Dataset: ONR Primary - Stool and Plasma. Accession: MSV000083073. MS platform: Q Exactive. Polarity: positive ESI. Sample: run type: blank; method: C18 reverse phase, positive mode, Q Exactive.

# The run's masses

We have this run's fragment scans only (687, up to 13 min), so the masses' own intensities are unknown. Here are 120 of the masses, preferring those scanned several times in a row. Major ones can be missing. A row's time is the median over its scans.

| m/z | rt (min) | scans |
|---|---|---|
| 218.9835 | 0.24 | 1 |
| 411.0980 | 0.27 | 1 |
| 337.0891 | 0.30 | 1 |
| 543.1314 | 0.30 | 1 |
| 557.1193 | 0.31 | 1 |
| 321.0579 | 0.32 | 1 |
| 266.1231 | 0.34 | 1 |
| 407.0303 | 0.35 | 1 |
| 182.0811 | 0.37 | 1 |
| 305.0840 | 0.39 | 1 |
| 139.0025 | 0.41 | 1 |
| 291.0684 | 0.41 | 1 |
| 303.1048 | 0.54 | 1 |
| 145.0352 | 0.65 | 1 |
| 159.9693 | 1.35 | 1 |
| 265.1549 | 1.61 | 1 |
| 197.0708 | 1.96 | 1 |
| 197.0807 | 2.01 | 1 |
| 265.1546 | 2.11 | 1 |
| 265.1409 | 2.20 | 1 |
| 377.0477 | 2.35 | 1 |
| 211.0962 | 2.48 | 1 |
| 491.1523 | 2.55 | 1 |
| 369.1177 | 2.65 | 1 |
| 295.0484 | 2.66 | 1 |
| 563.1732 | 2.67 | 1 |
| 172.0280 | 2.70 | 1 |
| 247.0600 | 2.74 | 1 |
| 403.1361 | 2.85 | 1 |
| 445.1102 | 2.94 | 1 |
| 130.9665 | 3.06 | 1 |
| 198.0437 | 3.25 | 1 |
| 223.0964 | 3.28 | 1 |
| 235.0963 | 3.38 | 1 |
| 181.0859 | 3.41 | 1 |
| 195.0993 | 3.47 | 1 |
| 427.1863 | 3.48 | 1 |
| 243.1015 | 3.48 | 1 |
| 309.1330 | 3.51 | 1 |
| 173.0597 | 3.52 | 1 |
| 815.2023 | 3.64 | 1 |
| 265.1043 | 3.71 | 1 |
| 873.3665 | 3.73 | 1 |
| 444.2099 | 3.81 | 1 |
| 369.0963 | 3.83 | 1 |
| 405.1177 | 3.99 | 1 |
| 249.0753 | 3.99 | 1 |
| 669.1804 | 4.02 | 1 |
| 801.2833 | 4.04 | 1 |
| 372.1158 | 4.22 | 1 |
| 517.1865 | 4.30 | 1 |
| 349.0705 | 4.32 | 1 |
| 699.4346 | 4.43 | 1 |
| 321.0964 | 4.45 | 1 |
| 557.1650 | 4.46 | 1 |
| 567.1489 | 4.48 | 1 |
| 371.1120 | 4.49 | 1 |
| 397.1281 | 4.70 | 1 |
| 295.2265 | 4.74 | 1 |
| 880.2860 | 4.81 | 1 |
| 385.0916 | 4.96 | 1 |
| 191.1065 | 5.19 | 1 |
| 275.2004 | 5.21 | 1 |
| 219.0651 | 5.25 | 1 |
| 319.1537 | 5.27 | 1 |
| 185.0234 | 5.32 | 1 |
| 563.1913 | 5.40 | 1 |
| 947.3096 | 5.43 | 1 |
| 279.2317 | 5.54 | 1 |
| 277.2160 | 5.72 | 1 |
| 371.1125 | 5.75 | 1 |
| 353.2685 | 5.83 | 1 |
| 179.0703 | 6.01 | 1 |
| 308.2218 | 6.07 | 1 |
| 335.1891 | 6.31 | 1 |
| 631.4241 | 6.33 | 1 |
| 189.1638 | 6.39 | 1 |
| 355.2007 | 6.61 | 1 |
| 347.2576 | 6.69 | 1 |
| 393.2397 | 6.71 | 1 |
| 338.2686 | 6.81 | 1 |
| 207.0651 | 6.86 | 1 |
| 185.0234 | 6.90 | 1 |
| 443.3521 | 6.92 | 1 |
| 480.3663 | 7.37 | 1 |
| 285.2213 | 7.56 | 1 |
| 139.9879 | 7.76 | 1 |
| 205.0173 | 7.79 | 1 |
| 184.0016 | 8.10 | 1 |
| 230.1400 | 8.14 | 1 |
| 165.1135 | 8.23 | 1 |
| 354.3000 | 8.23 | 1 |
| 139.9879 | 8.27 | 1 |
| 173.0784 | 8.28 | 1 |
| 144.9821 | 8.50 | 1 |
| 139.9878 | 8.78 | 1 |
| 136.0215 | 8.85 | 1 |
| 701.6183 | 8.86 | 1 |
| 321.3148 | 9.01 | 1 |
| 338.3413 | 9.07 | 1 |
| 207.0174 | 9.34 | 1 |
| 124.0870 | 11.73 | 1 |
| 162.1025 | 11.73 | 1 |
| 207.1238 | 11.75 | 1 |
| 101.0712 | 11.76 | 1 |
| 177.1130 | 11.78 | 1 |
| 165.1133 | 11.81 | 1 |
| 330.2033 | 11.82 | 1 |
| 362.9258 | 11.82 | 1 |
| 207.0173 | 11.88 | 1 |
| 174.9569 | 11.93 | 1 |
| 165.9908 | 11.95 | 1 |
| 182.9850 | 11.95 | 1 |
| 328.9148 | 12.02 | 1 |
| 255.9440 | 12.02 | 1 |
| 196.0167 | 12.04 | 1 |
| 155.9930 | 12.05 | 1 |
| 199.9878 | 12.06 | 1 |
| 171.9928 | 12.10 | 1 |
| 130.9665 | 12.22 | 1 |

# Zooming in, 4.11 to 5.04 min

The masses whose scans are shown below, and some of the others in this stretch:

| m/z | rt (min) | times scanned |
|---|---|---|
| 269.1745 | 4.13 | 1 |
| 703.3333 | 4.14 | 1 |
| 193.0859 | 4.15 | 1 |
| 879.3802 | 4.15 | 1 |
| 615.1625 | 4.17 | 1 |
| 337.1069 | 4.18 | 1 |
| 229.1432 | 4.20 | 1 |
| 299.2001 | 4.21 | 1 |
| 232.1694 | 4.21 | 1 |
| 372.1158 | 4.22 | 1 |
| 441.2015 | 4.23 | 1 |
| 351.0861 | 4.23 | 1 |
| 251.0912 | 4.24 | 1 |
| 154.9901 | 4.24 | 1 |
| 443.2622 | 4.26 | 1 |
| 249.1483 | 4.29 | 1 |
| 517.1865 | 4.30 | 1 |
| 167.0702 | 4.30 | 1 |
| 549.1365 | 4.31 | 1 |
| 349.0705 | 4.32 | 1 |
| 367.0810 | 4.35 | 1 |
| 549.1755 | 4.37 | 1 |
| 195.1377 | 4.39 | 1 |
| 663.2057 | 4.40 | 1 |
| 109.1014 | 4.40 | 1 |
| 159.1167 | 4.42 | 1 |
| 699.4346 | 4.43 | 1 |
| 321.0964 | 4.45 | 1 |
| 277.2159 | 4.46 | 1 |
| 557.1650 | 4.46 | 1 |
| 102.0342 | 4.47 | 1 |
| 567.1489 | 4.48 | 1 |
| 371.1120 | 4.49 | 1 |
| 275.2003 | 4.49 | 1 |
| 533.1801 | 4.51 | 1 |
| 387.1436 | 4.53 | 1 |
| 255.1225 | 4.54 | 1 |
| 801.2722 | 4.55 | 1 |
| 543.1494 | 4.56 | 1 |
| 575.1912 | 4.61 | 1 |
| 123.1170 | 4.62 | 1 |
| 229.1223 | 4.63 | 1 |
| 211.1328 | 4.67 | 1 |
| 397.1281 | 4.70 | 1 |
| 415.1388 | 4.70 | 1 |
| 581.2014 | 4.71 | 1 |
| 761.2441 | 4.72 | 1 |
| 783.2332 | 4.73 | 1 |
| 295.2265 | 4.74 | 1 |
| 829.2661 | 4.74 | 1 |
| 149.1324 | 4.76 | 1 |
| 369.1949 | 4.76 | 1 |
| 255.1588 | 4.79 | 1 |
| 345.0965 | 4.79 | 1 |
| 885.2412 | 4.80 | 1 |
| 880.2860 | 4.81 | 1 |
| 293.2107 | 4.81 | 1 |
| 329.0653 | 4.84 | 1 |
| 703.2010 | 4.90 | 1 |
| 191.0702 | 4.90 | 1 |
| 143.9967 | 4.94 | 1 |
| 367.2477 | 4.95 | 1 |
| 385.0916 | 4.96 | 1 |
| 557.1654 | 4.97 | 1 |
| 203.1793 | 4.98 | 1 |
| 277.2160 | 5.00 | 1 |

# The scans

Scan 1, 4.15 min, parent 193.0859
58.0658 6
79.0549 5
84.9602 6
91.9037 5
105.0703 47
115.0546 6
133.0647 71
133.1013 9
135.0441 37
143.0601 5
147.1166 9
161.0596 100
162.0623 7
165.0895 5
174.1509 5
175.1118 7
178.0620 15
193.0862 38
Likely Sinapyl alcohol, COc1cc(C=CCO)cc(OC)c1O or a close isomer (C11H14O4, [M+H-H2O]+). Estimated probability 0.73.
Ranked candidates for C11H14O4 [M+H-H2O]+:
- Sinapyl alcohol, COc1cc(C=CCO)cc(OC)c1O (0.18)
- something else (0.82)
Assigned peaks:
- 79.0549 C6H7+ (loss of C5H6O3)
- 105.0703 C8H9+ (loss of C3H4O3)
- 115.0546 C9H7+ (loss of C2H6O3)
- 133.0647 C9H9O+ (loss of C2H4O2)
- 135.0441 C8H7O2+ (loss of C3H6O)
- 161.0596 C10H9O2+ (loss of CH4O)
- 178.0620 C10H10O3+•
- 193.0862 C11H13O3+ (precursor)

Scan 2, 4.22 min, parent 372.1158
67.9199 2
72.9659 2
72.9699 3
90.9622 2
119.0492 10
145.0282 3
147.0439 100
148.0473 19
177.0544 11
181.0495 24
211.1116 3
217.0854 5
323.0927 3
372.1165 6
Tentative composition C20H19O7+. What was isolated is the M+1 isotope of that ion. Estimated probability 0.53.

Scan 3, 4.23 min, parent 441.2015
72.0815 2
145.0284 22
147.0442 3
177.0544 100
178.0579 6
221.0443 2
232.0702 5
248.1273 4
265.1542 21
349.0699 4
Formula C24H28N2O6, ion [M+H]+. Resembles Diferuloyl putrescine (c1c(C=CC(=O)NCCCCNC(=O)C=Cc2ccc(O)c(OC)c2)ccc(O)c1OC) but not peak for peak; possibly an isomer. (Benzenoids > Phenols).
Assigned peaks:
- 145.0284 C9H5O2+
- 177.0544 C10H9O3+
- 265.1542 C14H21N2O3+ (loss of C10H8O3)

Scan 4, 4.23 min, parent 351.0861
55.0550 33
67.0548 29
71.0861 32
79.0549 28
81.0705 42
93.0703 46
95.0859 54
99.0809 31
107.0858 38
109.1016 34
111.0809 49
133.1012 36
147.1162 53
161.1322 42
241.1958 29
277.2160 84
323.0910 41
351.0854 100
Tentative composition C20H15O6+. A better scan would help confirm this.

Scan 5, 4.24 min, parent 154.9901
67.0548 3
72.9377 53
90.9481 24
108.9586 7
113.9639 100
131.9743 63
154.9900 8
Likely inorganic or metal-containing ion. Estimated probability 0.80.

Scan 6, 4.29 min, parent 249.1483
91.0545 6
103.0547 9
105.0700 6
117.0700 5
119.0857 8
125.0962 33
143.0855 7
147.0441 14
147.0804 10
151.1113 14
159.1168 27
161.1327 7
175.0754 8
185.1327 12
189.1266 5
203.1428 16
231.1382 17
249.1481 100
Composition C15H21O3+; not identified further. Estimated probability 1.00.
Assigned peaks:
- 91.0545 C7H7+ (loss of C8H14O3)
- 103.0547 C8H7+ (loss of C7H14O3)
- 105.0700 C8H9+ (loss of C7H12O3)
- 117.0700 C9H9+ (loss of C6H12O3)
- 119.0857 C9H11+ (loss of C6H10O3)
- 125.0962 C8H13O+ (loss of C7H8O2)
- 143.0855 C11H11+ (loss of C4H10O3)
- 147.0441 C9H7O2+ (loss of C6H14O)
- 147.0804 C10H11O+ (loss of C5H10O2)
- 151.1113 C10H15O+ (loss of C5H6O2)
- 159.1168 C12H15+ (loss of C3H6O3)
- 161.1327 C12H17+ (loss of C3H4O3)
- 175.0754 C11H11O2+ (loss of C4H10O)
- 185.1327 C14H17+ (loss of CH2O2 + H2O)
- 203.1428 C14H19O+ (loss of CH2O2)
- 231.1382 C15H19O2+ (loss of H2O)
- 249.1481 C15H21O3+ (precursor)

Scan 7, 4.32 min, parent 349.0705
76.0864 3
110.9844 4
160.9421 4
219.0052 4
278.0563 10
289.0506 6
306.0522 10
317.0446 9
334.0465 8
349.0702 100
Tentative composition C20H13O6+.

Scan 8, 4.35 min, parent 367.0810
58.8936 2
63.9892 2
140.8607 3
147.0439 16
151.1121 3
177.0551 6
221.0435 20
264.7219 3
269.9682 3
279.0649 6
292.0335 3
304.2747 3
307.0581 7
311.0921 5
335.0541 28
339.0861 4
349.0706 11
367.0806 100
Composition C20H15O7+; not identified further.

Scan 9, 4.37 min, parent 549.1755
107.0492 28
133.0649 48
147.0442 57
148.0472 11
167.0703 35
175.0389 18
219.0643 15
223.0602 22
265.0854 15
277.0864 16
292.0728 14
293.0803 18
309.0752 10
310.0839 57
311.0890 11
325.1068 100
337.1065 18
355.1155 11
Likely formula C30H28O10 ([M+H]+, ion C30H29O10+). Estimated probability 0.86.
Assigned peaks:
- 107.0492 C7H7O+
- 133.0649 C9H9O+
- 147.0442 C9H7O2+
- 167.0703 C9H11O3+
- 175.0389 C10H7O3+
- 223.0602 C11H11O5+
- 265.0854 C17H13O3+
- 277.0864 C18H13O3+
- 292.0728 C18H12O4+•
- 293.0803 C18H13O4+
- 309.0752 C18H13O5+
- 310.0839 C18H14O5+•
- 325.1068 C19H17O5+
- 337.1065 C20H17O5+

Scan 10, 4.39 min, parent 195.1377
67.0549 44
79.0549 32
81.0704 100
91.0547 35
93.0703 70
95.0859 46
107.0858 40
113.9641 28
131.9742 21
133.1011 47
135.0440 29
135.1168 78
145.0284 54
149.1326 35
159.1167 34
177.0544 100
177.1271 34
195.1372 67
Composition C12H19O2+; not identified further. Estimated probability 1.00.
Assigned peaks:
- 67.0549 C5H7+ (loss of C7H12O2)
- 79.0549 C6H7+ (loss of C6H12O2)
- 81.0704 C6H9+ (loss of C6H10O2)
- 91.0547 C7H7+ (loss of C5H12O2)
- 93.0703 C7H9+ (loss of C5H10O2)
- 95.0859 C7H11+ (loss of C5H8O2)
- 107.0858 C8H11+ (loss of C4H8O2)
- 133.1011 C10H13+ (loss of C2H6O2)
- 135.1168 C10H15+ (loss of C2H4O2)
- 149.1326 C11H17+ (loss of CH2O2)
- 159.1167 C12H15+ (loss of 2 H2O)
- 177.1271 C12H17O+ (loss of H2O)
- 195.1372 C12H19O2+ (precursor)

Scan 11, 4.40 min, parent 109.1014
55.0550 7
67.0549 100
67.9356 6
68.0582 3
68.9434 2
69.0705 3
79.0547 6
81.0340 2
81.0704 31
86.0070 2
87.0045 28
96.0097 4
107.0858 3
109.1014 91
Composition C8H13+; not identified further. Estimated probability 1.00.
Assigned peaks:
- 55.0550 C4H7+ (loss of C4H6)
- 67.0549 C5H7+ (loss of C3H6)
- 79.0547 C6H7+ (loss of C2H6)
- 81.0704 C6H9+ (loss of C2H4)
- 109.1014 C8H13+ (precursor)

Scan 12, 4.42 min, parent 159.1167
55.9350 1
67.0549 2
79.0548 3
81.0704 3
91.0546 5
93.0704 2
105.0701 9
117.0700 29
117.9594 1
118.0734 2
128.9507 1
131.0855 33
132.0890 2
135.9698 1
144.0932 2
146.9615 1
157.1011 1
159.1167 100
Composition C12H15+; not identified further. Estimated probability 1.00.
Assigned peaks:
- 67.0549 C5H7+ (loss of C7H8)
- 79.0548 C6H7+ (loss of C6H8)
- 81.0704 C6H9+ (loss of C6H6)
- 91.0546 C7H7+ (loss of C5H8)
- 93.0704 C7H9+ (loss of C5H6)
- 105.0701 C8H9+ (loss of C4H6)
- 117.0700 C9H9+ (loss of C3H6)
- 131.0855 C10H11+ (loss of C2H4)
- 159.1167 C12H15+ (precursor)

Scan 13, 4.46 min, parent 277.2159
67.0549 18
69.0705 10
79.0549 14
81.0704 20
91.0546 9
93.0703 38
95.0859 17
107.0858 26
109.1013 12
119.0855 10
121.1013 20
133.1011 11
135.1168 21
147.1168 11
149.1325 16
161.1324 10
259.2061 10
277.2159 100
Composition C18H29O2+; not identified further. Estimated probability 1.00.
Assigned peaks:
- 67.0549 C5H7+
- 69.0705 C5H9+
- 79.0549 C6H7+ (loss of C12H22O2)
- 81.0704 C6H9+ (loss of C12H20O2)
- 91.0546 C7H7+ (loss of C11H22O2)
- 93.0703 C7H9+ (loss of C11H20O2)
- 95.0859 C7H11+ (loss of C11H18O2)
- 107.0858 C8H11+ (loss of C10H18O2)
- 109.1013 C8H13+ (loss of C10H16O2)
- 119.0855 C9H11+ (loss of C9H18O2)
- 121.1013 C9H13+ (loss of C9H16O2)
- 133.1011 C10H13+ (loss of C8H16O2)
- 135.1168 C10H15+ (loss of C8H14O2)
- 147.1168 C11H15+ (loss of C7H14O2)
- 149.1325 C11H17+ (loss of C7H12O2)
- 161.1324 C12H17+ (loss of C6H12O2)
- 259.2061 C18H27O+ (loss of H2O)
- 277.2159 C18H29O2+ (precursor)

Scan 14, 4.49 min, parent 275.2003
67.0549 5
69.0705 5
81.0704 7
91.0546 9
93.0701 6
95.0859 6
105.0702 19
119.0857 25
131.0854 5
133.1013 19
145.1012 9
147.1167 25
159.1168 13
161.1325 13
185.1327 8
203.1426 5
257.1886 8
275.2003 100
Composition C18H27O2+; not identified further. Estimated probability 1.00. Class: Fatty Acyls.
Assigned peaks:
- 67.0549 C5H7+
- 69.0705 C5H9+
- 81.0704 C6H9+ (loss of C12H18O2)
- 91.0546 C7H7+ (loss of C11H20O2)
- 93.0701 C7H9+ (loss of C11H18O2)
- 95.0859 C7H11+ (loss of C11H16O2)
- 105.0702 C8H9+ (loss of C10H18O2)
- 119.0857 C9H11+ (loss of C9H16O2)
- 131.0854 C10H11+ (loss of C8H16O2)
- 133.1013 C10H13+ (loss of C8H14O2)
- 145.1012 C11H13+ (loss of C7H14O2)
- 147.1167 C11H15+ (loss of C7H12O2)
- 159.1168 C12H15+ (loss of C6H12O2)
- 161.1325 C12H17+ (loss of C6H10O2)
- 185.1327 C14H17+ (loss of C4H10O2)
- 203.1426 C14H19O+ (loss of C4H8O)
- 275.2003 C18H27O2+ (precursor)

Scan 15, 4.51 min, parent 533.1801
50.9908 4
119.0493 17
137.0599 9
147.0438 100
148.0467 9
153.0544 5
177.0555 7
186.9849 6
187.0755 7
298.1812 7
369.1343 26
Likely formula C30H28O9 ([M+H]+, ion C30H29O9+). Estimated probability 0.77.
Assigned peaks:
- 119.0493 C8H7O+
- 137.0599 C8H9O2+
- 147.0438 C9H7O2+
- 153.0544 C8H9O3+
- 177.0555 C10H9O3+
- 187.0755 C12H11O2+
- 369.1343 C21H21O6+ (loss of C9H8O3)

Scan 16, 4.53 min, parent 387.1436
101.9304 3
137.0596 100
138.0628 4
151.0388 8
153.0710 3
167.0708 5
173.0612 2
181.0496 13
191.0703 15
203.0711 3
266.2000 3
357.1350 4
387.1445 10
Likely formula C21H22O7 ([M+H]+, ion C21H23O7+). Estimated probability 0.74.
Assigned peaks:
- 137.0596 C8H9O2+
- 151.0388 C8H7O3+
- 167.0708 C9H11O3+
- 181.0496 C9H9O4+
- 191.0703 C11H11O3+ (loss of C10H12O4)
- 387.1445 C21H23O7+ (precursor)

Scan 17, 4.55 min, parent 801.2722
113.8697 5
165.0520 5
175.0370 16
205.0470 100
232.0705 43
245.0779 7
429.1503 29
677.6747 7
Tentative composition C41H46NaO15+. Estimated probability 0.65.
Assigned peaks:
- 165.0520 C7H10NaO3+
- 175.0370 C8H8NaO3+
- 205.0470 C9H10NaO4+
- 232.0705 C11H13NaO4+•
- 245.0779 C12H14NaO4+

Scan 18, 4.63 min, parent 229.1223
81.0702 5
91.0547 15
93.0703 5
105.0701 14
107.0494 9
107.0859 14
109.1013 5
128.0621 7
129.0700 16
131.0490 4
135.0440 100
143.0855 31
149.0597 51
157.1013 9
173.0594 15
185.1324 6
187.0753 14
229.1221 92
Composition C15H17O2+; not identified further. Estimated probability 0.99.
Assigned peaks:
- 81.0702 C6H9+ (loss of C9H8O2)
- 91.0547 C7H7+ (loss of C8H10O2)
- 93.0703 C7H9+ (loss of C8H8O2)
- 105.0701 C8H9+ (loss of C7H8O2)
- 107.0494 C7H7O+ (loss of C8H10O)
- 107.0859 C8H11+ (loss of C7H6O2)
- 109.1013 C8H13+ (loss of C7H4O2)
- 129.0700 C10H9+ (loss of C5H8O2)
- 131.0490 C9H7O+ (loss of C6H10O)
- 135.0440 C8H7O2+ (loss of C7H10)
- 143.0855 C11H11+ (loss of C4H6O2)
- 149.0597 C9H9O2+ (loss of C6H8)
- 157.1013 C12H13+ (loss of C3H4O2)
- 173.0594 C11H9O2+ (loss of C4H8)
- 185.1324 C14H17+ (loss of CO2)
- 187.0753 C12H11O2+ (loss of C3H6)
- 229.1221 C15H17O2+ (precursor)

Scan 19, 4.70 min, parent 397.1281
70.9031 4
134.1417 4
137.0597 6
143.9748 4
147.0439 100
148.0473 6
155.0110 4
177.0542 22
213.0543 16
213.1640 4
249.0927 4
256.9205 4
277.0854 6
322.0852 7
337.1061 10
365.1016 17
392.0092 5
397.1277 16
Likely formula C22H20O7 ([M+H]+, ion C22H21O7+). Estimated probability 0.73.
Assigned peaks:
- 137.0597 C8H9O2+
- 147.0439 C9H7O2+
- 177.0542 C10H9O3+
- 213.0543 C13H9O3+ (loss of C9H12O4)
- 277.0854 C18H13O3+ (loss of C4H8O4)
- 365.1016 C21H17O6+ (loss of CH4O)
- 397.1277 C22H21O7+ (precursor)

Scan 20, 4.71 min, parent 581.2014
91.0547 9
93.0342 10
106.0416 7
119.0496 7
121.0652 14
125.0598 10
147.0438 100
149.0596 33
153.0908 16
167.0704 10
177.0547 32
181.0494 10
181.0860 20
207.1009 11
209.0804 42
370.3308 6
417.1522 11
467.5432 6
Tentative composition C31H33O11+. Estimated probability 0.51.
Assigned peaks:
- 91.0547 C7H7+
- 93.0342 C6H5O+
- 119.0496 C8H7O+
- 121.0652 C8H9O+
- 125.0598 C7H9O2+
- 147.0438 C9H7O2+
- 149.0596 C9H9O2+
- 153.0908 C9H13O2+
- 167.0704 C9H11O3+
- 177.0547 C10H9O3+
- 181.0494 C9H9O4+
- 181.0860 C10H13O3+
- 207.1009 C12H15O3+
- 209.0804 C11H13O4+

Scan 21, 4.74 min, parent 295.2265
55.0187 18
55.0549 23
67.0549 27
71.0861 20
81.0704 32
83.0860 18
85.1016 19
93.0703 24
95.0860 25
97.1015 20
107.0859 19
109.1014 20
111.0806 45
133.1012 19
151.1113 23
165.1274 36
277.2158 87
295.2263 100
Composition C18H31O3+; not identified further. Estimated probability 1.00.
Assigned peaks:
- 55.0187 C3H3O+
- 55.0549 C4H7+
- 67.0549 C5H7+
- 71.0861 C5H11+
- 81.0704 C6H9+
- 83.0860 C6H11+
- 85.1016 C6H13+
- 93.0703 C7H9+
- 95.0860 C7H11+
- 97.1015 C7H13+ (loss of C11H18O3)
- 107.0859 C8H11+ (loss of C10H20O3)
- 109.1014 C8H13+ (loss of C10H18O3)
- 111.0806 C7H11O+ (loss of C11H20O2)
- 133.1012 C10H13+ (loss of C8H18O3)
- 151.1113 C10H15O+ (loss of C8H16O2)
- 165.1274 C11H17O+ (loss of C7H14O2)
- 277.2158 C18H29O2+ (loss of H2O)
- 295.2263 C18H31O3+ (precursor)

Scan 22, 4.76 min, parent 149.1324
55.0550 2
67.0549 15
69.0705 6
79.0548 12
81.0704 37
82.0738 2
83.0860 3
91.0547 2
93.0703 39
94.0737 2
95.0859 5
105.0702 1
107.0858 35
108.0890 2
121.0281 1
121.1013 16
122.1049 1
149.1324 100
Composition C11H17+; not identified further. Estimated probability 1.00.
Assigned peaks:
- 55.0550 C4H7+ (loss of C7H10)
- 67.0549 C5H7+ (loss of C6H10)
- 69.0705 C5H9+ (loss of C6H8)
- 79.0548 C6H7+ (loss of C5H10)
- 81.0704 C6H9+ (loss of C5H8)
- 83.0860 C6H11+ (loss of C5H6)
- 91.0547 C7H7+ (loss of C4H10)
- 93.0703 C7H9+ (loss of C4H8)
- 95.0859 C7H11+ (loss of C4H6)
- 107.0858 C8H11+ (loss of C3H6)
- 121.1013 C9H13+ (loss of C2H4)
- 149.1324 C11H17+ (precursor)

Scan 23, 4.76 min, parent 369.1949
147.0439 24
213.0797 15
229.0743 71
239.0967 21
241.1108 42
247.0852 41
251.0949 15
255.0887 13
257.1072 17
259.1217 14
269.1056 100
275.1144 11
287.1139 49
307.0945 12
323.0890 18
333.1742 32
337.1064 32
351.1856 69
Neutral losses: H2O to 351.1856, 2 H2O to 333.1742. Formula: undetermined. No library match.

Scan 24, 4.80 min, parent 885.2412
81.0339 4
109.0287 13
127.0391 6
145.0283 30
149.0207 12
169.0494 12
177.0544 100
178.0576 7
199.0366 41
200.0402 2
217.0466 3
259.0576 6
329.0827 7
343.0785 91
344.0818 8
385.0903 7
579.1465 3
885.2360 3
[M+Na]+ of C40H46O21; a weak lead is COc1cc(C=CC(=O)OCC2OC(COC(C)=O)(OC3OC(COC(C)=O)C(O)C(OC(C)=O)C3OC(C)=O)C(OC(=O)C=Cc3ccc(O)c(OC)c3)C2O)ccc1O or something close to it. Estimated probability 0.53.
Assigned peaks:
- 109.0287 C6H5O2+
- 127.0391 C6H7O3+
- 145.0283 C9H5O2+
- 149.0207 C6H6NaO3+
- 169.0494 C8H9O4+
- 177.0544 C10H9O3+
- 199.0366 C10H8NaO3+
- 259.0576 C12H12NaO5+
- 343.0785 C16H16NaO7+
- 385.0903 C18H18NaO8+
- 885.2360 C40H46NaO21+ (precursor)

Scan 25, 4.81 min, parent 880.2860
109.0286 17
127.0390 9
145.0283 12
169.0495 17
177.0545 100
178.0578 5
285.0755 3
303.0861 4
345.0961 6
Appears at about the same time as scan 24, and together they fit one molecule, C40H46O21, as [M+Na]+ there and [M+NH4]+ here. [M+NH4]+ of C40H46O21; a weak lead is COc1cc(C=CC(=O)OCC2OC(COC(C)=O)(OC3OC(COC(C)=O)C(O)C(OC(C)=O)C3OC(C)=O)C(OC(=O)C=Cc3ccc(O)c(OC)c3)C2O)ccc1O or something close to it. Estimated probability 0.53. Class: Carboxylic acids and derivatives.
Assigned peaks:
- 109.0286 C6H5O2+
- 127.0390 C6H7O3+
- 145.0283 C9H5O2+
- 169.0495 C8H9O4+
- 177.0545 C10H9O3+

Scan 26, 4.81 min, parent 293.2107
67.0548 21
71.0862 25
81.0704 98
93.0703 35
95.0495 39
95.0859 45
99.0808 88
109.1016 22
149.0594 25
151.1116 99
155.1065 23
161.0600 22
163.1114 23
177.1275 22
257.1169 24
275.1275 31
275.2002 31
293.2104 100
Composition C18H29O3+; not identified further. Estimated probability 1.00.
Assigned peaks:
- 67.0548 C5H7+
- 71.0862 C5H11+
- 81.0704 C6H9+
- 93.0703 C7H9+
- 95.0495 C6H7O+ (loss of C12H22O2)
- 95.0859 C7H11+ (loss of C11H18O3)
- 99.0808 C6H11O+ (loss of C12H18O2)
- 109.1016 C8H13+ (loss of C10H16O3)
- 149.0594 C9H9O2+ (loss of C9H20O)
- 151.1116 C10H15O+ (loss of C8H14O2)
- 155.1065 C9H15O2+ (loss of C9H14O)
- 161.0600 C10H9O2+
- 163.1114 C11H15O+ (loss of C7H14O2)
- 177.1275 C12H17O+ (loss of C6H12O2)
- 275.2002 C18H27O2+ (loss of H2O)
- 293.2104 C18H29O3+ (precursor)

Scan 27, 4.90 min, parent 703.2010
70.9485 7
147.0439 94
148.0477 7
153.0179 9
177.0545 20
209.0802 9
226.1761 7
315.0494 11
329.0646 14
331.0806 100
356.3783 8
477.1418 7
Tentative composition C37H35O14+. Estimated probability 0.51.
Assigned peaks:
- 147.0439 C9H7O2+
- 153.0179 C7H5O4+
- 177.0545 C10H9O3+
- 209.0802 C11H13O4+
- 315.0494 C16H11O7+
- 331.0806 C17H15O7+

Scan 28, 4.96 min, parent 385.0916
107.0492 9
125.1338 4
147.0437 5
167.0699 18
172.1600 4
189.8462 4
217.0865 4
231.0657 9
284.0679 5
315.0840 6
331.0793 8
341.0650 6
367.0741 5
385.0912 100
Tentative composition C20H17O8+. Estimated probability 0.55.
Assigned peaks:
- 107.0492 C7H7O+
- 147.0437 C9H7O2+
- 167.0699 C9H11O3+
- 217.0865 C13H13O3+ (loss of C7H4O5)
- 231.0657 C13H11O4+ (loss of C7H6O4)
- 284.0679 C16H12O5+•
- 341.0650 C18H13O7+ (loss of C2H4O)
- 385.0912 C20H17O8+ (precursor)

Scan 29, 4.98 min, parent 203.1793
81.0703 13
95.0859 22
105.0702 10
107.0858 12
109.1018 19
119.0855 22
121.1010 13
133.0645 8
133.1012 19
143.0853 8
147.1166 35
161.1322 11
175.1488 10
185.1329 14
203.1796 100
Composition C15H23+; not identified further. Estimated probability 1.00.
Assigned peaks:
- 81.0703 C6H9+ (loss of C9H14)
- 95.0859 C7H11+ (loss of C8H12)
- 105.0702 C8H9+ (loss of C7H14)
- 107.0858 C8H11+ (loss of C7H12)
- 109.1018 C8H13+ (loss of C7H10)
- 119.0855 C9H11+ (loss of C6H12)
- 121.1010 C9H13+ (loss of C6H10)
- 133.1012 C10H13+ (loss of C5H10)
- 147.1166 C11H15+ (loss of C4H8)
- 161.1322 C12H17+ (loss of C3H6)
- 175.1488 C13H19+ (loss of C2H4)
- 203.1796 C15H23+ (precursor)

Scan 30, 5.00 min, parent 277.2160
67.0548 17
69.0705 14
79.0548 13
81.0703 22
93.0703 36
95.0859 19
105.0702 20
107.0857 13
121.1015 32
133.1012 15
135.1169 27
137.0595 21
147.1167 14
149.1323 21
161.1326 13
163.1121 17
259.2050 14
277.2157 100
Composition C18H29O2+; not identified further. Estimated probability 1.00. Class: Fatty Acyls.
Assigned peaks:
- 67.0548 C5H7+
- 69.0705 C5H9+
- 79.0548 C6H7+ (loss of C12H22O2)
- 81.0703 C6H9+ (loss of C12H20O2)
- 93.0703 C7H9+ (loss of C11H20O2)
- 95.0859 C7H11+ (loss of C11H18O2)
- 105.0702 C8H9+ (loss of C10H20O2)
- 107.0857 C8H11+ (loss of C10H18O2)
- 121.1015 C9H13+ (loss of C9H16O2)
- 133.1012 C10H13+ (loss of C8H16O2)
- 135.1169 C10H15+ (loss of C8H14O2)
- 137.0595 C8H9O2+ (loss of C10H20)
- 147.1167 C11H15+ (loss of C7H14O2)
- 149.1323 C11H17+ (loss of C7H12O2)
- 161.1326 C12H17+ (loss of C6H12O2)
- 163.1121 C11H15O+ (loss of C7H14O)
- 259.2050 C18H27O+ (loss of H2O)
- 277.2157 C18H29O2+ (precursor)

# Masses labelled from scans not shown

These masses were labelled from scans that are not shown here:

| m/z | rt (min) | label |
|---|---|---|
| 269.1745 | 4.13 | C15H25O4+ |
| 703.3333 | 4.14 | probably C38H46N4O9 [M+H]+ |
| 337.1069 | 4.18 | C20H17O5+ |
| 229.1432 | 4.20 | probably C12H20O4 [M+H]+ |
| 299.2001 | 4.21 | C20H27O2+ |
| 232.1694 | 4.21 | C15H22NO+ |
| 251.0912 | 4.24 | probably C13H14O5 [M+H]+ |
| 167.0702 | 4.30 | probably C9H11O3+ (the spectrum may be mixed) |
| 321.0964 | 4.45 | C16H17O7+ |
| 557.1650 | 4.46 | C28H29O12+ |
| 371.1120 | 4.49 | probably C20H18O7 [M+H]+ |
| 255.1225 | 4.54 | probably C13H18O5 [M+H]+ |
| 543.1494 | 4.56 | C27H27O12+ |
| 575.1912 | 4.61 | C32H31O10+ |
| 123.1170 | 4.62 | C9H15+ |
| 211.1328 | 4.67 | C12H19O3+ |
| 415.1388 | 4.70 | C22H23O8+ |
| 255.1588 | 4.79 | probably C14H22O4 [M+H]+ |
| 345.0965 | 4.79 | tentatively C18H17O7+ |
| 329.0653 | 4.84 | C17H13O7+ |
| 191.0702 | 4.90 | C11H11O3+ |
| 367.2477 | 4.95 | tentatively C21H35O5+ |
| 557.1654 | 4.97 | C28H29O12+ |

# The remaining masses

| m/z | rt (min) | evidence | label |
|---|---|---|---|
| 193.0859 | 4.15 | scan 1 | likely Sinapyl alcohol or an isomer, C11H14O4 [M+H-H2O]+ |
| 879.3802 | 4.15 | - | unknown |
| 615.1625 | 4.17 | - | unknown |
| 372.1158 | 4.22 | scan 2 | perhaps an isotope peak of C20H19O7+ |
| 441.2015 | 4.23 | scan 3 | tentatively Diferuloyl putrescine or an isomer, C24H28N2O6 [M+H]+ |
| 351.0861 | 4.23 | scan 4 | tentatively C20H15O6+ |
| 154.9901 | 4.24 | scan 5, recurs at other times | probably an inorganic or metal-containing ion (perhaps background, or a peak's tail) |
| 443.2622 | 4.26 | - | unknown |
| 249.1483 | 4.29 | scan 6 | C15H21O3+ |
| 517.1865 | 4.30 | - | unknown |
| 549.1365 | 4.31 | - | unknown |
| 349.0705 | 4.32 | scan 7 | tentatively C20H13O6+ |
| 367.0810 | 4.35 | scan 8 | probably C20H15O7+ |
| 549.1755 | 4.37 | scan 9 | probably C30H28O10 [M+H]+ |
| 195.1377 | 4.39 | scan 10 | C12H19O2+ |
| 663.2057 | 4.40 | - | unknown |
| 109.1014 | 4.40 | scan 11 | C8H13+ |
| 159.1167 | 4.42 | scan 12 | C12H15+ |
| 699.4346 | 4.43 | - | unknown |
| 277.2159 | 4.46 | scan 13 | C18H29O2+ |
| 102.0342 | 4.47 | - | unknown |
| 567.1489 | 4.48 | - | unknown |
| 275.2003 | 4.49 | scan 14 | C18H27O2+ |
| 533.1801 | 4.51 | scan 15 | probably C30H28O9 [M+H]+ |
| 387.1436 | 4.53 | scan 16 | probably C21H22O7 [M+H]+ |
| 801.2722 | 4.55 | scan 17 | tentatively C41H46NaO15+ |
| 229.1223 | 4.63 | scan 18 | C15H17O2+ |
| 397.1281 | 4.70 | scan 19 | probably C22H20O7 [M+H]+ |
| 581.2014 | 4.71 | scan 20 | tentatively C31H33O11+ |
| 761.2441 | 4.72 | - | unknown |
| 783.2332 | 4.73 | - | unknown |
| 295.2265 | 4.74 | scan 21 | C18H31O3+ |
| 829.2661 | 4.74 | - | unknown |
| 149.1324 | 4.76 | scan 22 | C11H17+ |
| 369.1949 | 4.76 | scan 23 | unknown |
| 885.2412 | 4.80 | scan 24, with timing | probably [M+Na]+ of the molecule that gives 880.2860 (C40H46O21) |
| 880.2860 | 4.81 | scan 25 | tentatively COc1cc(C=CC(=O)OCC2OC(COC(C)=O)(OC3OC(COC(C)=O)C(O)C(OC(C)=O)C3OC(C)=O)C(OC(=O)C=Cc3ccc(O)c(OC)c3)C2O)ccc1O or an isomer, C40H46O21 [M+NH4]+ |
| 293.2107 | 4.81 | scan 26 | C18H29O3+ |
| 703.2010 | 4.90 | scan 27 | tentatively C37H35O14+ |
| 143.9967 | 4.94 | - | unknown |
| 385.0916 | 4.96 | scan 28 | tentatively C20H17O8+ |
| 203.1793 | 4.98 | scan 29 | C15H23+ |
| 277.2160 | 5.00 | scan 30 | C18H29O2+ |

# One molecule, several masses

- At 4.81 min, 2 masses probably come from one molecule, tentatively COc1cc(C=CC(=O)OCC2OC(COC(C)=O)(OC3OC(COC(C)=O)C(O)C(OC(C)=O)C3OC(C)=O)C(OC(=O)C=Cc3ccc(O)c(OC)c3)C2O)ccc1O or an isomer (C40H46O21): 880.2860 [M+NH4]+ and 885.2412 [M+Na]+.